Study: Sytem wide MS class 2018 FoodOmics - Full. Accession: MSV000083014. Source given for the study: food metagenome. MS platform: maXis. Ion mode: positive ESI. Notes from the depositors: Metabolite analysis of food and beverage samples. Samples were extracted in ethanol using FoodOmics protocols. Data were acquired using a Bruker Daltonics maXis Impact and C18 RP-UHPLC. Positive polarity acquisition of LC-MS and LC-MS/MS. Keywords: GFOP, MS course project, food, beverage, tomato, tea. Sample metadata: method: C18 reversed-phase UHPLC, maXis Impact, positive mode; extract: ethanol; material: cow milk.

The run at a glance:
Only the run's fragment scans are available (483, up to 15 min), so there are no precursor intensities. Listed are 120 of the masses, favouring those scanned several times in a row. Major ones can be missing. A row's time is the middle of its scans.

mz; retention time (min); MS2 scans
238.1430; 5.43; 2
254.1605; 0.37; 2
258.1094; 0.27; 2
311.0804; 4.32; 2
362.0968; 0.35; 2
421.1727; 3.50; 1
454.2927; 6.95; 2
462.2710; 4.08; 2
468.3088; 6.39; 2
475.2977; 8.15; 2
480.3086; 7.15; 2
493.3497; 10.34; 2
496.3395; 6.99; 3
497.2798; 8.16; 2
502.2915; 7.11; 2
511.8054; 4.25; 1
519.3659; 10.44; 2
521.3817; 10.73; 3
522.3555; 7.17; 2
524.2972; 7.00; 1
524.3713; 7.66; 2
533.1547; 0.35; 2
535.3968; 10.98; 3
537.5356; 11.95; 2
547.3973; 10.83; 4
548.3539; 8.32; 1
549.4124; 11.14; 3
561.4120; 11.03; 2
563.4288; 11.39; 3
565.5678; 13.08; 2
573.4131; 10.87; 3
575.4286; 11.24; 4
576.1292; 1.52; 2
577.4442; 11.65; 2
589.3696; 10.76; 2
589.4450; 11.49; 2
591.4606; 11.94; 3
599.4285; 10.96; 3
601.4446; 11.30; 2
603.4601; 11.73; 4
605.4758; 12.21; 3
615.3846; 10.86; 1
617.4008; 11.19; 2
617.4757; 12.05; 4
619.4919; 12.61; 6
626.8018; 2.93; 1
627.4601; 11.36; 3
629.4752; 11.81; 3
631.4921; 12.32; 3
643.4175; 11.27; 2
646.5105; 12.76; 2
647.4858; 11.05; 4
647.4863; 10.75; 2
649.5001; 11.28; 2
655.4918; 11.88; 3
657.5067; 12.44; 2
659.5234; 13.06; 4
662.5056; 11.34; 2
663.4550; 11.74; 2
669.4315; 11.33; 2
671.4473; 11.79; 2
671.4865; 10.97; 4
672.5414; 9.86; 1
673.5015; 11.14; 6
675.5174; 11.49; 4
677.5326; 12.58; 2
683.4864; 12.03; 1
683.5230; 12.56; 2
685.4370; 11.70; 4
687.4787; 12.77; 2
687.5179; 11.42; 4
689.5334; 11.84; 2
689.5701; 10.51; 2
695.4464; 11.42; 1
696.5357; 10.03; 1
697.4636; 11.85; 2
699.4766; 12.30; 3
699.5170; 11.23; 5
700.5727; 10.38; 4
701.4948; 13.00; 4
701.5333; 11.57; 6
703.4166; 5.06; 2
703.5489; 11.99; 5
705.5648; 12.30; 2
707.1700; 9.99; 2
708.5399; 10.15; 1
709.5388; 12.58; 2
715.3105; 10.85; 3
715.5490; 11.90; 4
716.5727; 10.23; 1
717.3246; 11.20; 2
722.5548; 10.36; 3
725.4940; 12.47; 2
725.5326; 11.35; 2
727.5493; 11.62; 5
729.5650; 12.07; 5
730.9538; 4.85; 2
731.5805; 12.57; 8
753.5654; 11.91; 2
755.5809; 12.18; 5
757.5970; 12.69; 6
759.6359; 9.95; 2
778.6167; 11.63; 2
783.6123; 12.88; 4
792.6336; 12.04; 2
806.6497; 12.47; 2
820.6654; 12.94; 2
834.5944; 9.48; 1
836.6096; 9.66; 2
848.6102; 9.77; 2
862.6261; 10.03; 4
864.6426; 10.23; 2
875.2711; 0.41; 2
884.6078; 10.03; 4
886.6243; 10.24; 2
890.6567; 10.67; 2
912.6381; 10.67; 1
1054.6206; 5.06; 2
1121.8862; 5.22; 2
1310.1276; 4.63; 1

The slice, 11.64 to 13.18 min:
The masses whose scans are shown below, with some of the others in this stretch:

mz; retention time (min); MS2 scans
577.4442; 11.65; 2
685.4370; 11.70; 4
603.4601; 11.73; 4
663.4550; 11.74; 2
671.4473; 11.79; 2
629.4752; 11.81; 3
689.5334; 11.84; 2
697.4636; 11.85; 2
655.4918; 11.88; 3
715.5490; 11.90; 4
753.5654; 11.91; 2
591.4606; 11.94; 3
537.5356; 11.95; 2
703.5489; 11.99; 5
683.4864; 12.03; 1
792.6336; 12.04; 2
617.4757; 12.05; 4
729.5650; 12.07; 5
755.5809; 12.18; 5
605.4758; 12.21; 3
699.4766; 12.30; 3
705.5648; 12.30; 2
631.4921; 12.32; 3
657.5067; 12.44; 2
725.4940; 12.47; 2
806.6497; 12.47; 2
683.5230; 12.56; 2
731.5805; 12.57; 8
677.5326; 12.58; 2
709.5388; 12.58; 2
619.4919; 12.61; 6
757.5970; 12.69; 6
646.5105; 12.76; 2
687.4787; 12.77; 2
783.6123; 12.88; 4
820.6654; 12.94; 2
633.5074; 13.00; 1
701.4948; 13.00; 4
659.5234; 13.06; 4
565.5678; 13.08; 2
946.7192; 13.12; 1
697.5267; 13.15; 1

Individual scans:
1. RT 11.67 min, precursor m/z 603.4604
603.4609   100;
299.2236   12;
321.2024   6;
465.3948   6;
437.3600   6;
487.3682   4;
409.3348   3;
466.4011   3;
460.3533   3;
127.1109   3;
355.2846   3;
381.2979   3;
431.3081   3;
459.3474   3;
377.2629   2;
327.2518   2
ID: The ion is C35H64NaO6+. Estimated probability 0.99. Likely class: Glycerolipids.
Assigned peaks: m/z 127.1109 C8H15O+; m/z 355.2846 C21H39O4+; m/z 377.2629 C21H38NaO4+; m/z 431.3081 C25H44NaO4+; m/z 465.3948 C29H53O4+; m/z 603.4609 C35H64NaO6+ precursor

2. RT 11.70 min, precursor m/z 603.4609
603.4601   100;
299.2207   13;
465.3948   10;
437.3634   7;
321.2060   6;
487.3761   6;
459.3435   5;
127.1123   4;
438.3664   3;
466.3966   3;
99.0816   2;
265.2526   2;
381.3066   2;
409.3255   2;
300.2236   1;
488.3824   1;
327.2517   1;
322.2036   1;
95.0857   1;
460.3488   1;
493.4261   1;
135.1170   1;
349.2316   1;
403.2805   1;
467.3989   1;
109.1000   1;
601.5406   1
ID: Best ion formula, uncertain: C35H64NaO6+.
Assigned peaks: m/z 95.0857 C7H11+; m/z 109.1000 C8H13+; m/z 127.1123 C8H15O+; m/z 135.1170 C10H15+; m/z 265.2526 C18H33O+; m/z 321.2060 C19H29O4+; m/z 349.2316 C19H34NaO4+; m/z 403.2805 C23H40NaO4+; m/z 409.3255 C23H46NaO4+; m/z 437.3634 C27H49O4+; m/z 459.3435 C27H48NaO4+; m/z 465.3948 C29H53O4+; m/z 487.3761 C29H52NaO4+; m/z 493.4261 C31H57O4+; m/z 603.4601 C35H64NaO6+ precursor

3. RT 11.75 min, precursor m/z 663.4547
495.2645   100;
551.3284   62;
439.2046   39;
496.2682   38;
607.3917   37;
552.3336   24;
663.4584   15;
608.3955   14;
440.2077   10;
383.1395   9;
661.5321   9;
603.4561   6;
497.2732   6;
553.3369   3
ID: Neutral formula C42H63O4P ([M+H]+); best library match Tris(2,4-di-tert-butylphenyl)phosphate, SMILES CC(C)(C)c1ccc(OP(=O)(Oc2ccc(C(C)(C)C)cc2C(C)(C)C)Oc2ccc(C(C)(C)C)cc2C(C)(C)C)c(C(C)(C)C)c1. (Organic acids and derivatives / Organic phosphoric acids and derivatives).
Assigned peaks: m/z 383.1395 C22H24O4P+; m/z 439.2046 C26H32O4P+; m/z 495.2645 C30H40O4P+; m/z 551.3284 C34H48O4P+; m/z 607.3917 C38H56O4P+; m/z 663.4584 C42H64O4P+ precursor

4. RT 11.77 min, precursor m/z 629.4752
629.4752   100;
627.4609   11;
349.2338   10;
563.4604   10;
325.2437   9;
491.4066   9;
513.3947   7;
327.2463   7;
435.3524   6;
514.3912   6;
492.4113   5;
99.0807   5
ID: Best ion formula, uncertain: C37H66NaO6+. A better scan would help confirm this.

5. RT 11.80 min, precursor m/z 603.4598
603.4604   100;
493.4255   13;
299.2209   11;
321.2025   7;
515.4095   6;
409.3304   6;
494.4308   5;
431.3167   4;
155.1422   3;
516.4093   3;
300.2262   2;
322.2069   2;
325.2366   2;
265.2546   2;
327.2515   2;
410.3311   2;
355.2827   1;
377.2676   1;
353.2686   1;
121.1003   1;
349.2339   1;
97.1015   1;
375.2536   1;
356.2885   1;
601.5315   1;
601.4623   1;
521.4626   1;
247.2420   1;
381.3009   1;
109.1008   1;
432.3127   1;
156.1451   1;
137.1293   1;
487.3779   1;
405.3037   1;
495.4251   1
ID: Best ion formula, uncertain: C35H64NaO6+.
Assigned peaks: m/z 97.1015 C7H13+; m/z 109.1008 C8H13+; m/z 121.1003 C9H13+; m/z 155.1422 C10H19O+; m/z 247.2420 C18H31+; m/z 299.2209 C17H31O4+; m/z 325.2366 C19H33O4+; m/z 353.2686 C21H37O4+; m/z 381.3009 C23H41O4+; m/z 487.3779 C29H52NaO4+; m/z 493.4255 C31H57O4+; m/z 603.4604 C35H64NaO6+ precursor

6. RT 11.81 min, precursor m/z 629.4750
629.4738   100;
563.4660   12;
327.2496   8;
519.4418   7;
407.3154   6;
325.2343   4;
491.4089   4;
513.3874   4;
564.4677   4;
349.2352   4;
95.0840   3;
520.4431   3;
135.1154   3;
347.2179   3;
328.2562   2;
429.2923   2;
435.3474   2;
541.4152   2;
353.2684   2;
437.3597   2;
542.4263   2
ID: Best ion formula, uncertain: C37H66NaO6+.
Assigned peaks: m/z 135.1154 C10H15+; m/z 353.2684 C21H37O4+; m/z 407.3154 C25H43O4+; m/z 429.2923 C25H42NaO4+; m/z 435.3474 C27H47O4+; m/z 513.3874 C31H54NaO4+; m/z 519.4418 C33H59O4+; m/z 629.4738 C37H66NaO6+ precursor

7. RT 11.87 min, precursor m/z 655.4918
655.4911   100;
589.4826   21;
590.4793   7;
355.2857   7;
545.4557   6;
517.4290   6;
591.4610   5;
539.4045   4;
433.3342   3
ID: C39H68NaO6+; most likely C39H68O6 as [M+Na]+. No structure assigned. Estimated probability 0.75. Likely class: Glycerolipids. A better scan would help confirm this.
Assigned peaks: m/z 355.2857 C21H39O4+; m/z 539.4045 C33H56NaO4+; m/z 655.4911 C39H68NaO6+ precursor

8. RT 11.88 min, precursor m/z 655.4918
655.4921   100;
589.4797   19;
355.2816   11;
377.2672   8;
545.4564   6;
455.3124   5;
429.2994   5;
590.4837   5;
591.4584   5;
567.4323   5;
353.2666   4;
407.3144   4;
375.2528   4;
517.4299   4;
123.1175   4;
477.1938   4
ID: C39H68NaO6+; most likely C39H68O6 as [M+Na]+. No structure assigned. Estimated probability 0.76. Likely class: Glycerolipids. A better scan would help confirm this.
Assigned peaks: m/z 123.1175 C9H15+; m/z 375.2528 C23H35O4+; m/z 455.3124 C27H44NaO4+; m/z 567.4323 C35H60NaO4+; m/z 655.4921 C39H68NaO6+ precursor

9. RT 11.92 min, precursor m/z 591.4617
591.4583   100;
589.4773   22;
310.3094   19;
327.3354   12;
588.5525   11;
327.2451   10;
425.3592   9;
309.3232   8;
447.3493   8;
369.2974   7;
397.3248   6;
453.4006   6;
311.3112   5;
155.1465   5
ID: Best ion formula, uncertain: C34H64NaO6+. A better scan would help confirm this.

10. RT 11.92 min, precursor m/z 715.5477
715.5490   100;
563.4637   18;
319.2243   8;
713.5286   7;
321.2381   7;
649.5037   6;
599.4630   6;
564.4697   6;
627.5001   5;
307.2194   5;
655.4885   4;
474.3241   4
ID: Candidate ion formulas, none certain: C39H75N2O9+ 0.08.

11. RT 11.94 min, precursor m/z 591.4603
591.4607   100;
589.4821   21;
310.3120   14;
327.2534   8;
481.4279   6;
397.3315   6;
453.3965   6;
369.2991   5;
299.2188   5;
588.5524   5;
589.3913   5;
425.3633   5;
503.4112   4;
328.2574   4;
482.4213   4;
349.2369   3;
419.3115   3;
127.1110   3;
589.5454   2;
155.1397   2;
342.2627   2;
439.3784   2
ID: The ion is C34H64NaO6+.

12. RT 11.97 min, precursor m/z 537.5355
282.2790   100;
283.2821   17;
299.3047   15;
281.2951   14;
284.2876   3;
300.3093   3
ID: Tentatively N-[2-(hexadecanoylamino)ethyl]hexadecanamide, CCCCCCCCCCCCCCCC(=O)NCCNC(=O)CCCCCCCCCCCCCCC or a related isomer (C34H68N2O2, [M+H]+). Estimated probability 0.68. Likely class: Fatty Acyls.
Assigned peaks: m/z 281.2951 C18H37N2+; m/z 282.2790 C18H36NO+; m/z 299.3047 C18H39N2O+

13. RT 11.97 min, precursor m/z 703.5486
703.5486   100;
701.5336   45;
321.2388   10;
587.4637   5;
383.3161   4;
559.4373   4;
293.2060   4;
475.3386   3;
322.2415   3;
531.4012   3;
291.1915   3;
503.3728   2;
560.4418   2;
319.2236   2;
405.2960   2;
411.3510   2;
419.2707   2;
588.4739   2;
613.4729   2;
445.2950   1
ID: Best ion formula, uncertain: C41H76NaO7+.

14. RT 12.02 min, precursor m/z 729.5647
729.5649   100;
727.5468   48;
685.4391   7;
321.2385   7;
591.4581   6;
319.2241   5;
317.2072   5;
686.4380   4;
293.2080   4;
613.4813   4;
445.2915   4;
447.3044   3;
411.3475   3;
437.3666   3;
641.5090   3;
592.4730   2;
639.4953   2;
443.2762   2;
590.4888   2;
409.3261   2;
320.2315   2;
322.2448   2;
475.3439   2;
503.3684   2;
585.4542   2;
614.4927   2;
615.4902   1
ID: Best ion formula, uncertain: C43H78NaO7+. A better scan would help confirm this.

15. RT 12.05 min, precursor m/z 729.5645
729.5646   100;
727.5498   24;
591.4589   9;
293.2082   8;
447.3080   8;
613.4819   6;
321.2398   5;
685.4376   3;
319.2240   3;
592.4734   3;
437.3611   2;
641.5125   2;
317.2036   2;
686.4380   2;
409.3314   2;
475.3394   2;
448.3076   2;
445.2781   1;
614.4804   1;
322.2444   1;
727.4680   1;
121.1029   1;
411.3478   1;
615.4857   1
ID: Best ion formula, uncertain: C43H78NaO7+. A better scan would help confirm this. Estimated probability 0.85.
Assigned peaks: m/z 409.3314 C25H45O4+; m/z 411.3478 C25H47O4+; m/z 613.4819 C37H66NaO5+; m/z 729.5646 C43H78NaO7+ precursor

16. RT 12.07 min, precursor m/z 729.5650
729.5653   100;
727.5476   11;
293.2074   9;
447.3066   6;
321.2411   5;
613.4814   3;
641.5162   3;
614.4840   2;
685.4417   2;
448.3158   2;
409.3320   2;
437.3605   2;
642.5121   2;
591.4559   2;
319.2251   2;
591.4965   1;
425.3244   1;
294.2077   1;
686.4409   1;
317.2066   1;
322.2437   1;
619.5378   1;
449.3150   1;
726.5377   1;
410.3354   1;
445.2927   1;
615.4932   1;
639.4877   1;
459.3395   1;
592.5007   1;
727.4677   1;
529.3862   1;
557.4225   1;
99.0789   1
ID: Best ion formula, uncertain: C43H78NaO7+. Estimated probability 0.87.
Assigned peaks: m/z 99.0789 C6H11O+; m/z 293.2074 C16H30NaO3+; m/z 317.2066 C18H30NaO3+; m/z 409.3320 C25H45O4+; m/z 445.2927 C25H42NaO5+; m/z 459.3395 C27H48NaO4+; m/z 529.3862 C31H54NaO5+; m/z 613.4814 C37H66NaO5+; m/z 619.5378 C41H72NaO2+; m/z 641.5162 C41H69O5+; m/z 729.5653 C43H78NaO7+ precursor

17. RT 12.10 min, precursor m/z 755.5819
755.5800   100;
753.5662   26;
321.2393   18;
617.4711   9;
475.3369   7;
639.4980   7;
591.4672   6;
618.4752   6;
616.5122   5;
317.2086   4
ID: Best ion formula, uncertain: C45H80NaO7+. A better scan would help confirm this. Estimated probability 0.71.
Assigned peaks: m/z 639.4980 C39H68NaO5+; m/z 755.5800 C45H80NaO7+ precursor

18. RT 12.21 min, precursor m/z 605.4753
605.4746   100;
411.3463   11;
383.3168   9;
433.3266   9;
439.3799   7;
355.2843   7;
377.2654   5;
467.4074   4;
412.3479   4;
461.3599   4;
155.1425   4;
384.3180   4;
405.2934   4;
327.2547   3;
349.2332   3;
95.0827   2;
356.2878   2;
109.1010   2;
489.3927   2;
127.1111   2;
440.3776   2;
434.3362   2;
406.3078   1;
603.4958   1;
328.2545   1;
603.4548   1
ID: Best ion formula, uncertain: C35H66NaO6+.
Assigned peaks: m/z 109.1010 C8H13+; m/z 127.1111 C8H15O+; m/z 155.1425 C10H19O+; m/z 349.2332 C19H34NaO4+; m/z 355.2843 C21H39O4+; m/z 377.2654 C21H38NaO4+; m/z 383.3168 C23H43O4+; m/z 405.2934 C23H42NaO4+; m/z 433.3266 C25H46NaO4+; m/z 439.3799 C27H51O4+; m/z 461.3599 C27H50NaO4+; m/z 489.3927 C29H54NaO4+; m/z 605.4746 C35H66NaO6+ precursor

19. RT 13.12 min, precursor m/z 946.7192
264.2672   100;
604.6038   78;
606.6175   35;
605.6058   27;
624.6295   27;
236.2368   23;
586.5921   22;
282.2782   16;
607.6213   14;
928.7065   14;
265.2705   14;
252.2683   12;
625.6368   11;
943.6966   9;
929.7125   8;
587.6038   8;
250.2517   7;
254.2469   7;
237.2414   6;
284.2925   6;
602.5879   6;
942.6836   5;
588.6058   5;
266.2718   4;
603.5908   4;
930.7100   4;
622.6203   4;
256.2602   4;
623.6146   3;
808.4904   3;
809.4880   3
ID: C52H100NO13+; most likely C52H99NO13 as [M+H]+. No structure assigned. Estimated probability 0.99. Likely class: Sphingolipids.
Assigned peaks: m/z 236.2368 C16H30N+; m/z 250.2517 C17H32N+; m/z 252.2683 C17H34N+; m/z 254.2469 C16H32NO+; m/z 264.2672 C18H34N+; m/z 282.2782 C18H36NO+; m/z 284.2925 C18H38NO+; m/z 586.5921 C40H76NO+; m/z 588.6058 C40H78NO+; m/z 602.5879 C40H76NO2+; m/z 604.6038 C40H78NO2+; m/z 606.6175 C40H80NO2+; m/z 624.6295 C40H82NO3+; m/z 928.7065 C52H98NO12+

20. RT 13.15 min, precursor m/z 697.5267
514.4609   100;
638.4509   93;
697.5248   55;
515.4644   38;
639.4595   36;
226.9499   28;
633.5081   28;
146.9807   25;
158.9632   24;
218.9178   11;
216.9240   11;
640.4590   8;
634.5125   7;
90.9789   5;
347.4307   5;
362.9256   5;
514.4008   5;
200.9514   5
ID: C37H75N2NaO6P+; most likely C37H75N2O6P as [M+Na]+. No structure assigned. Estimated probability 0.93.
Assigned peaks: m/z 633.5081 C36H71N2NaO3P+; m/z 638.4509 C34H66NNaO6P+; m/z 697.5248 C37H75N2NaO6P+ precursor

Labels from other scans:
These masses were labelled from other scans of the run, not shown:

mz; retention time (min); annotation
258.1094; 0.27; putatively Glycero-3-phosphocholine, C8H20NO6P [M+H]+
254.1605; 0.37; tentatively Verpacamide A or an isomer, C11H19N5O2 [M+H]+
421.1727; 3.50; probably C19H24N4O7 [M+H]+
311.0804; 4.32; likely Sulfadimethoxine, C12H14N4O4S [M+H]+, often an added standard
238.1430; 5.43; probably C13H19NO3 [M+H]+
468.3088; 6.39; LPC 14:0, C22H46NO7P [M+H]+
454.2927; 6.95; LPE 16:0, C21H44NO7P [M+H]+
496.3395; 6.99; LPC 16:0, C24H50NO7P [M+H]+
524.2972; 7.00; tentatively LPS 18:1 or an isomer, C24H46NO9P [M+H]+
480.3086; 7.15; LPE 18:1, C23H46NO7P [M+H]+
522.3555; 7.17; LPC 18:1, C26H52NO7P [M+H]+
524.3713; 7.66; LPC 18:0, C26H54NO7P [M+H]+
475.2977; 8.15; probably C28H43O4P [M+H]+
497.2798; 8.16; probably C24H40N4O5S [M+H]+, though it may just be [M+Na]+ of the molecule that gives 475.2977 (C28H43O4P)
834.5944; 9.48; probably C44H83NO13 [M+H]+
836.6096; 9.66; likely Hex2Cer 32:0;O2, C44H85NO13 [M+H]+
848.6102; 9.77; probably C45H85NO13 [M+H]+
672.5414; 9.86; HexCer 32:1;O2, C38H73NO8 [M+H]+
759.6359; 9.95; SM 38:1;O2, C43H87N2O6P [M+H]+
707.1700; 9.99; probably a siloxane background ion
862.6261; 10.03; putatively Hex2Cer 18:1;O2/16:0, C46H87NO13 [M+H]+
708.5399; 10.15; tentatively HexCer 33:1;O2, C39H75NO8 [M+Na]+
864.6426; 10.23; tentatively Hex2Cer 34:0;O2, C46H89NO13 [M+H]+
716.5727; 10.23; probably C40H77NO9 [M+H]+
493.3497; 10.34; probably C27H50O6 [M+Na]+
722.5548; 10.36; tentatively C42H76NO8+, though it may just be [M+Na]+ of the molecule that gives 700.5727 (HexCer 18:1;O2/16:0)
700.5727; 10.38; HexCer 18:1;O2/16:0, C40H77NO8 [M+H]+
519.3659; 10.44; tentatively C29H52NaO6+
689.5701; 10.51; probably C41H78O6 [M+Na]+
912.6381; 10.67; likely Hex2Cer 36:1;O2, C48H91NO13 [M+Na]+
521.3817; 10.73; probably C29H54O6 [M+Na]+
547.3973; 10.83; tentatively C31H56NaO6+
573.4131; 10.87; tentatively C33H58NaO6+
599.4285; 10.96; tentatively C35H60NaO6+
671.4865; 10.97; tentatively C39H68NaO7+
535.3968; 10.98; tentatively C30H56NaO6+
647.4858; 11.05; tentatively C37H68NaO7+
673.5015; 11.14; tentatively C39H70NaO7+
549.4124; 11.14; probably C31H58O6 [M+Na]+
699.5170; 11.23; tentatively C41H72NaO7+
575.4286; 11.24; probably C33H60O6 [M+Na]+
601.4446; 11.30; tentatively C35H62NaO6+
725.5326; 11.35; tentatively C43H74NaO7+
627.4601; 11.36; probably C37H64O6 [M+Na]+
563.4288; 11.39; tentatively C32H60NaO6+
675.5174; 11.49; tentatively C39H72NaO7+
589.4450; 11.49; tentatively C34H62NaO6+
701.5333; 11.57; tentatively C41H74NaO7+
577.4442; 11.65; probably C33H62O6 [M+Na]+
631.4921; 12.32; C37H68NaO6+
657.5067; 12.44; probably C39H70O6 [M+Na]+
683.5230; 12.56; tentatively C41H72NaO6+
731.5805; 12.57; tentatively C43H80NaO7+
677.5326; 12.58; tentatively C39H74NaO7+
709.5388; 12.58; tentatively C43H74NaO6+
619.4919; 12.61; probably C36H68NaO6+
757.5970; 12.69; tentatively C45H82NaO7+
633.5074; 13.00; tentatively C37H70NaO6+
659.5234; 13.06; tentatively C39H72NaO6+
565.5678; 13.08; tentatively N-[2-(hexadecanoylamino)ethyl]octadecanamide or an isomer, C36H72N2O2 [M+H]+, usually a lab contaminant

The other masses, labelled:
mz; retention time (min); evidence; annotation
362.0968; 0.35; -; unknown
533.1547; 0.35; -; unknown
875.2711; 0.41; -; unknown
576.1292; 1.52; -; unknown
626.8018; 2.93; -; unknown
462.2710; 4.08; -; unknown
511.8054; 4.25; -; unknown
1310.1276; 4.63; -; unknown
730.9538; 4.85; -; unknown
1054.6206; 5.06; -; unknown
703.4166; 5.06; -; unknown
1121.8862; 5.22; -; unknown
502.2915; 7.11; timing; probably [M+Na]+ of the molecule that gives 480.3086 (LPE 18:1)
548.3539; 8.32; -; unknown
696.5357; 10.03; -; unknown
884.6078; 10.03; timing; probably [M+Na]+ of the molecule that gives 862.6261 (putatively Hex2Cer 18:1;O2/16:0)
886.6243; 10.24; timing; probably [M+Na]+ of the molecule that gives 864.6426 (tentatively Hex2Cer 34:0;O2)
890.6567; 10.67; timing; probably [M+H]+ of the molecule that gives 912.6381 (likely Hex2Cer 36:1;O2)
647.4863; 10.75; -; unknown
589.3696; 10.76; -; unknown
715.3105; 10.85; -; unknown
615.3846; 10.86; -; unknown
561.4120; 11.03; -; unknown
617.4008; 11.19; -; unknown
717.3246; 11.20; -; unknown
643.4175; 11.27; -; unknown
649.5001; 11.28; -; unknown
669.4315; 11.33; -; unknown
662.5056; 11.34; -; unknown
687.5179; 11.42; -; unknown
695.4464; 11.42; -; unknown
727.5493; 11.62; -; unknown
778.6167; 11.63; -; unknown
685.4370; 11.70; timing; probably [M+Na]+ of the molecule that gives 663.4550 (putatively Tris(2,4-di-tert-butylphenyl)phosphate), usually a lab contaminant
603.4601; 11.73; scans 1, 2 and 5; C35H64NaO6+
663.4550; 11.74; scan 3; putatively Tris(2,4-di-tert-butylphenyl)phosphate, C42H63O4P [M+H]+, usually a lab contaminant
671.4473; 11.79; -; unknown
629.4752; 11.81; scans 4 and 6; tentatively C37H66NaO6+
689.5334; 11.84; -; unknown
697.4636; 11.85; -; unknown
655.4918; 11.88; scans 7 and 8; probably C39H68O6 [M+Na]+
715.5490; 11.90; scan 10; unknown
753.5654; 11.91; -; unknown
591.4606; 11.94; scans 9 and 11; tentatively C34H64NaO6+
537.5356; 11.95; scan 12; tentatively N-[2-(hexadecanoylamino)ethyl]hexadecanamide or an isomer, C34H68N2O2 [M+H]+, usually a lab contaminant
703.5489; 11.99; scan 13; tentatively C41H76NaO7+
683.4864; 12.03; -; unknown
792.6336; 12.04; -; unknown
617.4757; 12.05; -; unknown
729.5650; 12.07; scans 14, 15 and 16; tentatively C43H78NaO7+
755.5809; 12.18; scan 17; tentatively C45H80NaO7+
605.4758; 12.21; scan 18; tentatively C35H66NaO6+
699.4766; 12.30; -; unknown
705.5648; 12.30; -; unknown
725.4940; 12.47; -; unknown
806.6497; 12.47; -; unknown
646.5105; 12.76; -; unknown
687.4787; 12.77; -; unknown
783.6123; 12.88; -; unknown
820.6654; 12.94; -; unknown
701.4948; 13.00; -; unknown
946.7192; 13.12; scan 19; probably C52H99NO13 [M+H]+
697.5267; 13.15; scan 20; probably C37H75N2O6P [M+Na]+

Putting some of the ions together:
- At 7.15 min, 2 masses probably come from one molecule, LPE 18:1 (C23H46NO7P): 480.3086 [M+H]+ and 502.2915 [M+Na]+.
- At 10.03 min, 2 masses probably come from one molecule, putatively Hex2Cer 18:1;O2/16:0 (C46H87NO13): 862.6261 [M+H]+ and 884.6078 [M+Na]+.
- At 10.23 min, 2 masses probably come from one molecule, tentatively Hex2Cer 34:0;O2 (C46H89NO13): 864.6426 [M+H]+ and 886.6243 [M+Na]+.
- At 10.67 min, 2 masses probably come from one molecule, likely Hex2Cer 36:1;O2 (C48H91NO13): 912.6381 [M+Na]+ and 890.6567 [M+H]+.
- At 11.74 min, 2 masses probably come from one molecule, putatively Tris(2,4-di-tert-butylphenyl)phosphate (C42H63O4P), usually a lab contaminant: 663.4550 [M+H]+ and 685.4370 [M+Na]+.